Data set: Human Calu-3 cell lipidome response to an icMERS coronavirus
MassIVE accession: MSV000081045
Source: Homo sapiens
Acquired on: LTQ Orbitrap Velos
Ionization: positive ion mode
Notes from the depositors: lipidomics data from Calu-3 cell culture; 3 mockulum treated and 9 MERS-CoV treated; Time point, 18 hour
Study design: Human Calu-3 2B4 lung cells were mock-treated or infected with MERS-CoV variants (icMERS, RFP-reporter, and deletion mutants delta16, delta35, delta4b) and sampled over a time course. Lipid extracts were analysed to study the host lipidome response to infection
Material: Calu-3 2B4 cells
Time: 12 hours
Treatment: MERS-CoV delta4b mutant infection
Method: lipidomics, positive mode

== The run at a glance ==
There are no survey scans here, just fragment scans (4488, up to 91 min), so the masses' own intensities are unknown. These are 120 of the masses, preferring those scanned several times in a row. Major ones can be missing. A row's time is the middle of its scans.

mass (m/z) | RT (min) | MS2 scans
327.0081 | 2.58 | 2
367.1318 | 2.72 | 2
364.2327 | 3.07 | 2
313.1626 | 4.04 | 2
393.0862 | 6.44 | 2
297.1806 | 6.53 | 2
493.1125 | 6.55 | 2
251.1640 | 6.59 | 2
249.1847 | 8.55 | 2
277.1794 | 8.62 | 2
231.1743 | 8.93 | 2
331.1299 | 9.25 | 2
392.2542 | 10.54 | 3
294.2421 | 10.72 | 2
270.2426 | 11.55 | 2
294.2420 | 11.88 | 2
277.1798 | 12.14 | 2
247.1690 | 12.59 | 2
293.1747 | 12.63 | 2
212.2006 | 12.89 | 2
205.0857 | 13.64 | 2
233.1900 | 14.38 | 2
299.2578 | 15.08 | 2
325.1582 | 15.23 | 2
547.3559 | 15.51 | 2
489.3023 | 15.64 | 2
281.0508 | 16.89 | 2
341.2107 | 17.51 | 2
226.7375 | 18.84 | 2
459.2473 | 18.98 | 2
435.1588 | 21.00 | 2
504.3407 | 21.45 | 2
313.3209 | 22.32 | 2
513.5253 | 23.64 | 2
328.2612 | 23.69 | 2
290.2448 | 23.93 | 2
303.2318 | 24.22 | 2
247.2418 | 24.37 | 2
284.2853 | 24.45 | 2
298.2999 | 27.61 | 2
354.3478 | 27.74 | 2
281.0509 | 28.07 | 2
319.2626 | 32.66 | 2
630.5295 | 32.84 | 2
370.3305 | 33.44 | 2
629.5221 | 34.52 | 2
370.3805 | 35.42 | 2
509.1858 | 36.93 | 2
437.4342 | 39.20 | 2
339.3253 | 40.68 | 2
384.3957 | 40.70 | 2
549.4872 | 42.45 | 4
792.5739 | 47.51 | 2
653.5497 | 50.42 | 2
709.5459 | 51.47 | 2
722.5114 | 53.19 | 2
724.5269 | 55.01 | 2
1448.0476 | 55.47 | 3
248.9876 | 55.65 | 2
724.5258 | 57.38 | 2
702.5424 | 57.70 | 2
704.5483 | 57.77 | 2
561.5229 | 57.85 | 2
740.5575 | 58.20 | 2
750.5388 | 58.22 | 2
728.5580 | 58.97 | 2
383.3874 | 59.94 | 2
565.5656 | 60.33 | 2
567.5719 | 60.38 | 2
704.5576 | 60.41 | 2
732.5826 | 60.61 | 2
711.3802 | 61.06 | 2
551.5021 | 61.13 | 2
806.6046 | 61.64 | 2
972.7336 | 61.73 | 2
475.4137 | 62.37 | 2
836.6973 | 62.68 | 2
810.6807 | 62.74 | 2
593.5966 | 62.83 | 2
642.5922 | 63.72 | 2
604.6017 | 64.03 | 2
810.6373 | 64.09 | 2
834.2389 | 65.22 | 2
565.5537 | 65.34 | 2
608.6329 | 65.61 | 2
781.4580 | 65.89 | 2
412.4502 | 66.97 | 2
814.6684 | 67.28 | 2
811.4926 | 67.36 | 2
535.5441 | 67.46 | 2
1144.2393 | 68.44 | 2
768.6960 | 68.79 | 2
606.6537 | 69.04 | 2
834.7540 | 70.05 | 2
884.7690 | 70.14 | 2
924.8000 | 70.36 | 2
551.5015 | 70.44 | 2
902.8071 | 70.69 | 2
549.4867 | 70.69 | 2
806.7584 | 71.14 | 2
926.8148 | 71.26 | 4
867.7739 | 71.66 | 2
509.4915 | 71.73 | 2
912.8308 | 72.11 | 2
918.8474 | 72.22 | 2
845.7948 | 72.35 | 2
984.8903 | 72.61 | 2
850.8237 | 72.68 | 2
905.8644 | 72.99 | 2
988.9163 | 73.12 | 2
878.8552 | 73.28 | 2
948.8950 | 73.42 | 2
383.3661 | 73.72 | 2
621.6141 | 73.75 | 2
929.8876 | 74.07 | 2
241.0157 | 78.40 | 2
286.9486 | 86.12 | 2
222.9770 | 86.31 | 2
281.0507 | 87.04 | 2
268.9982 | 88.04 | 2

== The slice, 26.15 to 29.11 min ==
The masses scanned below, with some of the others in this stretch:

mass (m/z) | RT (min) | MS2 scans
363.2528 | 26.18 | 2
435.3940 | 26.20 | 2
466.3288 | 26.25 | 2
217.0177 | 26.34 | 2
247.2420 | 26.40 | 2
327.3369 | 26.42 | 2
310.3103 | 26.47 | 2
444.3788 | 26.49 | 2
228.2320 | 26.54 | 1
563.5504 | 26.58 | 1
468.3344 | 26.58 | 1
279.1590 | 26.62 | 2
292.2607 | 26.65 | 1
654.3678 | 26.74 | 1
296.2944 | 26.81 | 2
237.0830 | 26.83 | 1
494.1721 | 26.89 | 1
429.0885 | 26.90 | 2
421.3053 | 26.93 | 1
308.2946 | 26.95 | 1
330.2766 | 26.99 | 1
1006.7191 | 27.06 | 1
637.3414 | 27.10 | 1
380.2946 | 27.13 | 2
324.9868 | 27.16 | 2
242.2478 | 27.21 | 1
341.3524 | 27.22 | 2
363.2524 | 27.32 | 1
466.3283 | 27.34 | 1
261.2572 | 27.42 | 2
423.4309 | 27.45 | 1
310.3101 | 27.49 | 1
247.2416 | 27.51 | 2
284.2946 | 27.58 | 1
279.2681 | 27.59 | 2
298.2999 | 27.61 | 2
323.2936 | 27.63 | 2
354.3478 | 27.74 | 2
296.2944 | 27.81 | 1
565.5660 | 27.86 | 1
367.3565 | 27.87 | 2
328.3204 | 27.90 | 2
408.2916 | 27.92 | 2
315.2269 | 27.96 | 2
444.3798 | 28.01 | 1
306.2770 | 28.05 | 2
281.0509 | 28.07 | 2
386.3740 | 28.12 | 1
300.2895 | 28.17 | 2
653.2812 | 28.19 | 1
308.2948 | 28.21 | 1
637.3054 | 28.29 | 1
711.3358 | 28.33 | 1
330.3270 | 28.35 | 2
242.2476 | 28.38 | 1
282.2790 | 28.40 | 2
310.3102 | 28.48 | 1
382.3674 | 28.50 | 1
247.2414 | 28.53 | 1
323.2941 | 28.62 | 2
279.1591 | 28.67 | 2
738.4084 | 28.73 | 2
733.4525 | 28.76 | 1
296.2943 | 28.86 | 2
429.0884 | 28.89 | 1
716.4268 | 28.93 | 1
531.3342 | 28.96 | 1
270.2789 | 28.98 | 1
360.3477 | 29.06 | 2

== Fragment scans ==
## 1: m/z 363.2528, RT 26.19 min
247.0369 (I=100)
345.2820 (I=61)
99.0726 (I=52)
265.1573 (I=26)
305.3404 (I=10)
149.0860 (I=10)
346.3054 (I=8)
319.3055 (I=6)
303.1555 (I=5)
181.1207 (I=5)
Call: The ion is C22H35O4+. A better scan would help confirm this. Some main peaks are unassigned, so the spectrum may be mixed.

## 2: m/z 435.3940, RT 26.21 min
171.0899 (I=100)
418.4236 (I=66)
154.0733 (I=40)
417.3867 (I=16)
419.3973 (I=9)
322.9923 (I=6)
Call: The ion is C27H51N2O2+. A better scan would help confirm this. Some main peaks are unassigned, so the spectrum may be mixed.

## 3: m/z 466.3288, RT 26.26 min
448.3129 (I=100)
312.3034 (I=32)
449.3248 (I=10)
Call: The ion is C23H49NO6P+. A better scan would help confirm this.

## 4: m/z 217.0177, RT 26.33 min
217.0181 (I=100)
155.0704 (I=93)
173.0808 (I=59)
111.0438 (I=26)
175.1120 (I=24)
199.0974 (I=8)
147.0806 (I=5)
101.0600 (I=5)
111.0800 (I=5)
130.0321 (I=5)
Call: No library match. No confident formula. Fragments with one fitting formula: 111.0438 C6H7O2+.

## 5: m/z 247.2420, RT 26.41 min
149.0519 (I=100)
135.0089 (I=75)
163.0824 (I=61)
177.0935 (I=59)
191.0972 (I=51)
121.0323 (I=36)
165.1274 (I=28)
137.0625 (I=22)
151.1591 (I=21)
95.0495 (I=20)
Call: The ion is C18H31+. A better scan would help confirm this. Some main peaks are unassigned, so the spectrum may be mixed.

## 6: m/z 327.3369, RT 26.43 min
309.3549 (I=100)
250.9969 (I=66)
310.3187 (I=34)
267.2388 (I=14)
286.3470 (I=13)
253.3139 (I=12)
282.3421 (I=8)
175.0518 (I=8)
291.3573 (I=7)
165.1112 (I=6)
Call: Tentative composition C20H43N2O+. This ion alone may not settle the call. Some main peaks are unassigned, so the spectrum may be mixed.

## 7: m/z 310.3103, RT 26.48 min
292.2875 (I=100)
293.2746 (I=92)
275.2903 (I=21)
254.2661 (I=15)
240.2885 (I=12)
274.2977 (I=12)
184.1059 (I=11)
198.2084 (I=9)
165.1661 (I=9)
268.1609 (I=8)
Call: Tentative composition C20H40NO+. A better scan would help confirm this. Some main peaks are unassigned, so the spectrum may be mixed.

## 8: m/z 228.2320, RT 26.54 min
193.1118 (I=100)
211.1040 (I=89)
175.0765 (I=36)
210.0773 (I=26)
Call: Tentative composition C14H30NO+. Some main peaks are unassigned, so the spectrum may be mixed.

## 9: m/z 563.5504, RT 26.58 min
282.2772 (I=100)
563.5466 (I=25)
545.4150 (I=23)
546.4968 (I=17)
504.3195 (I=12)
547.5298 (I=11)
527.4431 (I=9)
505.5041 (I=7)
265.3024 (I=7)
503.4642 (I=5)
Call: The ion is C36H71N2O2+. A better scan would help confirm this.

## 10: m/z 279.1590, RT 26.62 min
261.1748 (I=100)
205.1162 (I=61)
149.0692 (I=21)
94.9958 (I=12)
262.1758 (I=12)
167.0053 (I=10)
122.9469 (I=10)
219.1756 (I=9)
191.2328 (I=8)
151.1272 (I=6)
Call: Tentative composition C16H23O4+. A better scan would help confirm this. Some main peaks are unassigned, so the spectrum may be mixed.

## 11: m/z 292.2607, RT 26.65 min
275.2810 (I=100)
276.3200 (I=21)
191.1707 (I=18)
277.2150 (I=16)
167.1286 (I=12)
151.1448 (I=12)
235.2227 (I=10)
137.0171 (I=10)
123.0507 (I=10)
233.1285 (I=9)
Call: Tentative composition C17H35NNaO+. This ion alone may not settle the call. Some main peaks are unassigned, so the spectrum may be mixed.

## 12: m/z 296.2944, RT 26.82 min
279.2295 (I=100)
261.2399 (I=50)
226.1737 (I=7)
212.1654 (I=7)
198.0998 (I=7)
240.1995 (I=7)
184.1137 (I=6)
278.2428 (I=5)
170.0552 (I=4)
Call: The ion is C19H38NO+. A better scan would help confirm this. Some main peaks are unassigned, so the spectrum may be mixed.

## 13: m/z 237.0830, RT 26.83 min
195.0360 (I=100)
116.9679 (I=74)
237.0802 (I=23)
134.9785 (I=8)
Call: Reads as inorganic or metal-containing ion. Estimated probability 0.93.

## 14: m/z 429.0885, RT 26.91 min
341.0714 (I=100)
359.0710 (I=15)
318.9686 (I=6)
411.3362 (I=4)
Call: Reads as siloxane background ion. A better scan would help confirm this. Estimated probability 0.93.

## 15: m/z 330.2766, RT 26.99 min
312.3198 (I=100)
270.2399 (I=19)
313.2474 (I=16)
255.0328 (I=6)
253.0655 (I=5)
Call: The ion is C20H37NNaO+. This ion alone may not settle the call.

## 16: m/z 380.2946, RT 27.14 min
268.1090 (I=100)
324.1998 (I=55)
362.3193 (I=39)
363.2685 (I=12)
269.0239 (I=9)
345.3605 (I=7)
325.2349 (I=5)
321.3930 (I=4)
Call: The ion is C26H38NO+. A better scan would help confirm this.

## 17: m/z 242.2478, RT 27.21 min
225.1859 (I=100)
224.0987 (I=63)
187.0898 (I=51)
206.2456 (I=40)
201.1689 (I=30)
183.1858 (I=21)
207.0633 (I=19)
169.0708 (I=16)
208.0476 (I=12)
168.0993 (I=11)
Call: The ion is C15H32NO+. A better scan would help confirm this.

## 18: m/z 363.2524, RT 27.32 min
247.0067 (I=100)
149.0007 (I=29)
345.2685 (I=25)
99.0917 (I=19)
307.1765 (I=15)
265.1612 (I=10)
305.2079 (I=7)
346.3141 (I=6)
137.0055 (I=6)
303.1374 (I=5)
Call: The ion is C22H35O4+. A better scan would help confirm this. Some main peaks are unassigned, so the spectrum may be mixed.

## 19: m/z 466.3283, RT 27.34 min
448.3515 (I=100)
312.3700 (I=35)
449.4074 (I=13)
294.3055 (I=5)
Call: The ion is C23H49NO6P+. A better scan would help confirm this. Some main peaks are unassigned, so the spectrum may be mixed.

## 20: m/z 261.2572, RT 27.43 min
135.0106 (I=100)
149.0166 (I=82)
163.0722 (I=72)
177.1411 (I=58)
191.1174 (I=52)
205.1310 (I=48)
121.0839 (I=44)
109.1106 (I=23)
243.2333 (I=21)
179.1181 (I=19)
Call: The ion is C19H33+. A better scan would help confirm this. Some main peaks are unassigned, so the spectrum may be mixed.

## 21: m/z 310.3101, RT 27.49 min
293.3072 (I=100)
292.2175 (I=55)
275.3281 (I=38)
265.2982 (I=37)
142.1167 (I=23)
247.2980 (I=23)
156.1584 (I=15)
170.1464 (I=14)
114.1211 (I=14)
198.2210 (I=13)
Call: Tentative composition C20H40NO+.

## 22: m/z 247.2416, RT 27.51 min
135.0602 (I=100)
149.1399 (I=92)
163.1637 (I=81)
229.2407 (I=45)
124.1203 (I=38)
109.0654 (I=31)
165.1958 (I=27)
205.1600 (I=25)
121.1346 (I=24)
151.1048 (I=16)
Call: The ion is C18H31+. A better scan would help confirm this. Some main peaks are unassigned, so the spectrum may be mixed.

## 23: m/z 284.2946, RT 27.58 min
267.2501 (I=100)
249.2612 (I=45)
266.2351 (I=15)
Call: Tentative composition C18H38NO+. A better scan would help confirm this.

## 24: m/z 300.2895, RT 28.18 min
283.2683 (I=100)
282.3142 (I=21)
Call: The ion is C18H38NO2+. Some main peaks are unassigned, so the spectrum may be mixed.

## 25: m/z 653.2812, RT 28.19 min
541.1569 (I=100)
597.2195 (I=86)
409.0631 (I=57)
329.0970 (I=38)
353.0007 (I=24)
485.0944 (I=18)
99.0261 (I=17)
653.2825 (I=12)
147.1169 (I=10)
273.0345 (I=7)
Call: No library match. No confident formula. Neutral losses: C4H8 to 597.2195. Fragments with one fitting formula: 147.1169 C11H15+.

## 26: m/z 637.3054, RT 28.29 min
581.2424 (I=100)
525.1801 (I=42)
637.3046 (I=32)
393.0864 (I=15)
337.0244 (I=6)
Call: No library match. Formula candidates: C29H49O15+ 0.79. If right, neutral C29H48O15, [M+H]+. Assuming C29H49O15+: assigned ions: 581.2424 C25H41O15+, 525.1801 C21H33O15+, 393.0864 C11H21O15+. Neutral losses: C4H8 to 581.2424.

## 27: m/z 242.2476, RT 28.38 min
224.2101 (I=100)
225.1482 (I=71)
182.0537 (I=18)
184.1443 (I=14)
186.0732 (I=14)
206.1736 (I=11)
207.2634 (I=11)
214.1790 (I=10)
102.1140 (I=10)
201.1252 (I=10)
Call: Tentative composition C15H32NO+. A better scan would help confirm this.

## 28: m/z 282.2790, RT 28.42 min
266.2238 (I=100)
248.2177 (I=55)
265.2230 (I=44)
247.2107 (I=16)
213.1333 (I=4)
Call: Tentative composition C18H36NO+. Some main peaks are unassigned, so the spectrum may be mixed.

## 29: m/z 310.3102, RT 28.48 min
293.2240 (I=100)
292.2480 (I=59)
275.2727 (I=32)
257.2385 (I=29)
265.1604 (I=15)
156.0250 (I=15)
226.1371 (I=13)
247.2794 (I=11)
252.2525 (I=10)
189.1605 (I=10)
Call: Tentative composition C20H40NO+.

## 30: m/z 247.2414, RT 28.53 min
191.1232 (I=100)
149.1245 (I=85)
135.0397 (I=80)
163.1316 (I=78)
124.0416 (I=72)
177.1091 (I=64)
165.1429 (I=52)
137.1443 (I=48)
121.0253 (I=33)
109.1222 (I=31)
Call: The ion is C18H31+. A better scan would help confirm this. Some main peaks are unassigned, so the spectrum may be mixed.

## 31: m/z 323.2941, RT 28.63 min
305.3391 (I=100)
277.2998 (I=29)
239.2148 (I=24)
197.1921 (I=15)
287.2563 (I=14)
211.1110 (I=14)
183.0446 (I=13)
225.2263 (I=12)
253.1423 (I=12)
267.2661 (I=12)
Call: The ion is C21H39O2+. A better scan would help confirm this. Some main peaks are unassigned, so the spectrum may be mixed.

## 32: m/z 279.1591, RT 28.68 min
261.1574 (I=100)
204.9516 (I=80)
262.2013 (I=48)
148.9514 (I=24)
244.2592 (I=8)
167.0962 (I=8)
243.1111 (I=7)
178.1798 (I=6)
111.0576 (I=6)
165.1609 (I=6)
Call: The ion is C16H23O4+. A better scan would help confirm this. Some main peaks are unassigned, so the spectrum may be mixed.

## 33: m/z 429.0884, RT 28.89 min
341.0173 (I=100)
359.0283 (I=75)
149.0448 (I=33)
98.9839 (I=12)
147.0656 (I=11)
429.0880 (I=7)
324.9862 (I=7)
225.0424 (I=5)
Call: Reads as siloxane background ion. Estimated probability 0.95.

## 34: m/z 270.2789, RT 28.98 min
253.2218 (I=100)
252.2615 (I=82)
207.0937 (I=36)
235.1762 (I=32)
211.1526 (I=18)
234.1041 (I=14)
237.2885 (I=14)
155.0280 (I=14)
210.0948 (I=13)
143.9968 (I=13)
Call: Tentative composition C17H36NO+.

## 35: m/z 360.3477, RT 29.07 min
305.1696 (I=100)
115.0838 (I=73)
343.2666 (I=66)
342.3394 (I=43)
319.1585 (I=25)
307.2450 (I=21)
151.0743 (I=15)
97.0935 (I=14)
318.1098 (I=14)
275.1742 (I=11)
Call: Tentative composition C21H46NO3+. A better scan would help confirm this. Some main peaks are unassigned, so the spectrum may be mixed.

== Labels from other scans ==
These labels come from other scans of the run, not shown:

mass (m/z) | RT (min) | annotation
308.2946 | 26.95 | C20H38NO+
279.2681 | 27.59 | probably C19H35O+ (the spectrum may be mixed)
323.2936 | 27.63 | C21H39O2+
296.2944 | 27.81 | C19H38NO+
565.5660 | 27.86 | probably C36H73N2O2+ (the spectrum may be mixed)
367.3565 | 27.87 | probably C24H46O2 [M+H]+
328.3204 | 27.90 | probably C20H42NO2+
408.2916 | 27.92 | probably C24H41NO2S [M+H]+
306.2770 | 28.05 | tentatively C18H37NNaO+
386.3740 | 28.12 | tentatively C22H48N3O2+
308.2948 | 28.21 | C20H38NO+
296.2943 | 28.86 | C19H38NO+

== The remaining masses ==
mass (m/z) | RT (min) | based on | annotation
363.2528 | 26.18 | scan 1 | probably C22H35O4+ (the spectrum may be mixed)
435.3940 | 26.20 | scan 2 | probably C27H51N2O2+ (the spectrum may be mixed)
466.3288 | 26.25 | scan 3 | probably C23H49NO6P+
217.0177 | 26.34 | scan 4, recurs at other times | not assigned (perhaps background, or a peak's tail)
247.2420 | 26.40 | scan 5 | probably C18H31+ (the spectrum may be mixed)
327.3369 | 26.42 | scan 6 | tentatively C20H43N2O+ (the spectrum may be mixed)
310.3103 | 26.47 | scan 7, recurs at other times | tentatively C20H40NO+ (the spectrum may be mixed) (perhaps background, or a peak's tail)
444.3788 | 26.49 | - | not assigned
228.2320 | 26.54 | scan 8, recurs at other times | tentatively C14H30NO+ (the spectrum may be mixed) (perhaps background, or a peak's tail)
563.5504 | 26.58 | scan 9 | probably C36H71N2O2+
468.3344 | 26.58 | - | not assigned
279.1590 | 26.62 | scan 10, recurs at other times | tentatively C16H23O4+ (the spectrum may be mixed) (perhaps background, or a peak's tail)
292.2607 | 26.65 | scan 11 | tentatively C17H35NNaO+ (the spectrum may be mixed)
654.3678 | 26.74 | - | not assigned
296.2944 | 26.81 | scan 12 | probably C19H38NO+ (the spectrum may be mixed)
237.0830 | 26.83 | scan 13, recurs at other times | probably an inorganic or metal-containing ion (perhaps background, or a peak's tail)
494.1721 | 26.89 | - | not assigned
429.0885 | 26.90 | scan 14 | probably a siloxane background ion
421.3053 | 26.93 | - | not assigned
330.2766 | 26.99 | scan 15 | probably C20H37NNaO+
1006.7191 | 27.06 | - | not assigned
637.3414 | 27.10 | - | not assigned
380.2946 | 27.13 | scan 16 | probably C26H38NO+
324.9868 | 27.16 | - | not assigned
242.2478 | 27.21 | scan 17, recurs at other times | probably C15H32NO+ (perhaps background, or a peak's tail)
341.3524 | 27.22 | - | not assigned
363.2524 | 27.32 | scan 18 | probably C22H35O4+ (the spectrum may be mixed)
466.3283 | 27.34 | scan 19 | probably C23H49NO6P+ (the spectrum may be mixed)
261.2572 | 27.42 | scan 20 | probably C19H33+ (the spectrum may be mixed)
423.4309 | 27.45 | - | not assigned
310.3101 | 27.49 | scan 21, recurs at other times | tentatively C20H40NO+ (perhaps background, or a peak's tail)
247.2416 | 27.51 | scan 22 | probably C18H31+ (the spectrum may be mixed)
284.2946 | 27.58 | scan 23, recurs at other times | tentatively C18H38NO+ (perhaps background, or a peak's tail)
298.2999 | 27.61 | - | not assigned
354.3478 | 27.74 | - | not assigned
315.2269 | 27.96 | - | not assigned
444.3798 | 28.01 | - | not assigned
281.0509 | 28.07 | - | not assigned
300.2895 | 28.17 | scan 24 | probably C18H38NO2+ (the spectrum may be mixed)
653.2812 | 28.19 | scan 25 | not assigned
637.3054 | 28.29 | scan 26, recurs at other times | not assigned (perhaps background, or a peak's tail)
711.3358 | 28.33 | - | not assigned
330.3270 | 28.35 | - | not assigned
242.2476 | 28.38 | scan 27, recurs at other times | tentatively C15H32NO+ (perhaps background, or a peak's tail)
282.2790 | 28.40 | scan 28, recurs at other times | tentatively C18H36NO+ (the spectrum may be mixed) (perhaps background, or a peak's tail)
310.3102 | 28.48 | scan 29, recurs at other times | tentatively C20H40NO+ (perhaps background, or a peak's tail)
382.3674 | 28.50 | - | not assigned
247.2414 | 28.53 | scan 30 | probably C18H31+ (the spectrum may be mixed)
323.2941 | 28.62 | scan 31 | probably C21H39O2+ (the spectrum may be mixed)
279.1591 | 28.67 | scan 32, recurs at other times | probably C16H23O4+ (the spectrum may be mixed) (perhaps background, or a peak's tail)
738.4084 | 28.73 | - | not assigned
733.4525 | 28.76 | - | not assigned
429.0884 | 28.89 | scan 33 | probably a siloxane background ion
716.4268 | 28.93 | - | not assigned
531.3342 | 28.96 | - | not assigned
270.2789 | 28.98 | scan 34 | tentatively C17H36NO+
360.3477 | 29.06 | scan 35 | tentatively C21H46NO3+ (the spectrum may be mixed)